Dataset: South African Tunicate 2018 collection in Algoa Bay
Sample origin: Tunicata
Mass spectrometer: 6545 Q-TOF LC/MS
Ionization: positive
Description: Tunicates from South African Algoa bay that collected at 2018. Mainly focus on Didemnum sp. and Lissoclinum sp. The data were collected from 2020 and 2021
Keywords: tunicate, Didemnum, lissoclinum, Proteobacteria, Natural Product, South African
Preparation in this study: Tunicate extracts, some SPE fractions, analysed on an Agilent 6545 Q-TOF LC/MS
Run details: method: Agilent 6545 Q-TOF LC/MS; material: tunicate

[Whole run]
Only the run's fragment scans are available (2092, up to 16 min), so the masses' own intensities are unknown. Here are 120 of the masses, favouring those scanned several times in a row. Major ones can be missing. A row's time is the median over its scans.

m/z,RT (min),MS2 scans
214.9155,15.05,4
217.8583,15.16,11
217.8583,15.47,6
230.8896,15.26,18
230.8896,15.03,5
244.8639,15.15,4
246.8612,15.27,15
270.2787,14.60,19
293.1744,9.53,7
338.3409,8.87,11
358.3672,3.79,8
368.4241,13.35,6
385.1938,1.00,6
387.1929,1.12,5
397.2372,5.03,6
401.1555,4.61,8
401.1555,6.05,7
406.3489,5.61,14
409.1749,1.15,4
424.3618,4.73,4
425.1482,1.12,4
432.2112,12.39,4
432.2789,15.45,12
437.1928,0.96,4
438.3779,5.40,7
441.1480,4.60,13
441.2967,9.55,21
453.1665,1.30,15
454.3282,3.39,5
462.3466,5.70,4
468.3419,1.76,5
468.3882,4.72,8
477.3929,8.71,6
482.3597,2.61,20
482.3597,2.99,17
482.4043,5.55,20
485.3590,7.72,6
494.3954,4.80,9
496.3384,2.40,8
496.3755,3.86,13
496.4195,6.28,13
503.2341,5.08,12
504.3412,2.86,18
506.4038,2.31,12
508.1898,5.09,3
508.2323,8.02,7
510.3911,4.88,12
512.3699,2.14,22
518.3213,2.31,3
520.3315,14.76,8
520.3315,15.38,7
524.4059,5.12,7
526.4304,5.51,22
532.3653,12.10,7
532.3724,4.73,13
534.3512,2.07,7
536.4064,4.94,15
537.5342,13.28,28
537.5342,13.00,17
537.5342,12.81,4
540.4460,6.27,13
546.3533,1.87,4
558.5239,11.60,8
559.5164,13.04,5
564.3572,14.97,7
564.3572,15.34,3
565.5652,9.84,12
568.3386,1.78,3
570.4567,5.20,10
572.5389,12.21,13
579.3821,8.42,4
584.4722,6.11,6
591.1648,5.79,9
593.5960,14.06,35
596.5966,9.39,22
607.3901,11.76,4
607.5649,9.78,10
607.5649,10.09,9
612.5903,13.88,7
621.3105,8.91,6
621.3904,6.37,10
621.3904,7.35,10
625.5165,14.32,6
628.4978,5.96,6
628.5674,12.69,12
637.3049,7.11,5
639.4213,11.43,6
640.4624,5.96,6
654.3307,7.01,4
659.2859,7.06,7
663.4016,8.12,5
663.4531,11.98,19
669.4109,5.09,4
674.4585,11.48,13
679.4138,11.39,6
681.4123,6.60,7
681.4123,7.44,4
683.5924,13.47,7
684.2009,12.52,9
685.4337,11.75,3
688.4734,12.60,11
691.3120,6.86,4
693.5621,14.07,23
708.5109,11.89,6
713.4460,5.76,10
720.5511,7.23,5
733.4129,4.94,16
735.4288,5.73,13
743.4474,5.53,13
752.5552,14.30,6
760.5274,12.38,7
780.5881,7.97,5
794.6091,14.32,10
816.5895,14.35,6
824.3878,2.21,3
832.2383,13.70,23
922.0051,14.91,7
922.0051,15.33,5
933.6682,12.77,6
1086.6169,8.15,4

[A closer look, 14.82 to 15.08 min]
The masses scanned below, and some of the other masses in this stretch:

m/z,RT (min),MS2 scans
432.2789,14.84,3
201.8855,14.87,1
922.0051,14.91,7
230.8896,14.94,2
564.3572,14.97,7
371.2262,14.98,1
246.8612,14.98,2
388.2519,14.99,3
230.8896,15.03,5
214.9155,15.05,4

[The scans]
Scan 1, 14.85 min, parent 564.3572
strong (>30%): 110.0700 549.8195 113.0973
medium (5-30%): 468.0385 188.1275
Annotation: Ion formula probably C24H54NO13+. This scan alone may not settle the call. Some main peaks are unassigned, so the spectrum may be mixed.

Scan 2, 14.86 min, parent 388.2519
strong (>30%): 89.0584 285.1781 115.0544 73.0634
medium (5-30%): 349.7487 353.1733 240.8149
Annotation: Ion formula probably C16H38NO9+. This scan alone may not settle the call.

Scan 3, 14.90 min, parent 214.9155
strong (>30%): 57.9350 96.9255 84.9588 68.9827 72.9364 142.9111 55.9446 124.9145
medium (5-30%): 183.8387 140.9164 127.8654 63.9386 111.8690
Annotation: Likely inorganic or metal-containing ion. Confidence 0.65.

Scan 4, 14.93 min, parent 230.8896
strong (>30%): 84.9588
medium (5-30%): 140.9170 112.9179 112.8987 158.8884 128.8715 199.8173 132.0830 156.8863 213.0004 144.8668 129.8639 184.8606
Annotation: Likely inorganic or metal-containing ion. Confidence 0.65.

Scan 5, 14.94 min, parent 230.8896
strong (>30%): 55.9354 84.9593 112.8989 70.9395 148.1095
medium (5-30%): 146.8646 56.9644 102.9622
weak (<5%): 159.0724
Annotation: Likely inorganic or metal-containing ion. Confidence 0.80.

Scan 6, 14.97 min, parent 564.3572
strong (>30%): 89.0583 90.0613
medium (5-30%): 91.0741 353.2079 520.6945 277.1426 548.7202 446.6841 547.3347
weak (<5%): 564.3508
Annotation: The ion is C24H54NO13+. This scan alone may not settle the call.

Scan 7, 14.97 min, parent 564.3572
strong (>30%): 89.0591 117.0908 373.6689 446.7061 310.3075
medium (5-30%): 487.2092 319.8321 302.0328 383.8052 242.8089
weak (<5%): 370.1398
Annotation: [M+NH4]+ of C24H50O13, probably dodecaethylene glycol, OCCOCCOCCOCCOCCOCCOCCOCCOCCOCCOCCOCCO.

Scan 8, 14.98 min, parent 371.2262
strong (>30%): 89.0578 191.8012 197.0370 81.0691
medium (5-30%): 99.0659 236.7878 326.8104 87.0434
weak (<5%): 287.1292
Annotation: Ion formula probably C16H35O9+. Possibly formed in the source. Some main peaks are unassigned, so the spectrum may be mixed.

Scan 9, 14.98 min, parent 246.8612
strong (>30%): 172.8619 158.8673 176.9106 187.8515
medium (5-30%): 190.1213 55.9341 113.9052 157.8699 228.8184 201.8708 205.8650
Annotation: Likely inorganic or metal-containing ion. Confidence 0.65.

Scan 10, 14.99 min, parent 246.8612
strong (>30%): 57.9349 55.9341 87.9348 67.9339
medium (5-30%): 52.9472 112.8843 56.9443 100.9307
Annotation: Likely inorganic or metal-containing ion. Confidence 0.65.

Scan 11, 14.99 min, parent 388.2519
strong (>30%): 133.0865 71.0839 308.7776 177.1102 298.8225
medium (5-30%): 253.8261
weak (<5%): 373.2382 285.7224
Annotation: Ion formula probably C16H38NO9+. This scan alone may not settle the call. Some main peaks are unassigned, so the spectrum may be mixed.

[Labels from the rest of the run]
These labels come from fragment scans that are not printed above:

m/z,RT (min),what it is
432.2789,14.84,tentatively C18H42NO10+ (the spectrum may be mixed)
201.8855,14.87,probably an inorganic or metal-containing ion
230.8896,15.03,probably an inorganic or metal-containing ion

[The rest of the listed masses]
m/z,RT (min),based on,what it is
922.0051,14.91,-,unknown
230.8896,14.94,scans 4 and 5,probably an inorganic or metal-containing ion
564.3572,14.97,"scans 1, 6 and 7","likely dodecaethylene glycol, C24H50O13 [M+NH4]+, usually a lab contaminant"
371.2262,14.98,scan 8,tentatively C16H35O9+ (the spectrum may be mixed)
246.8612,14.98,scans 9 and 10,probably an inorganic or metal-containing ion
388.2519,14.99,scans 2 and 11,tentatively C16H38NO9+
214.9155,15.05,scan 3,probably an inorganic or metal-containing ion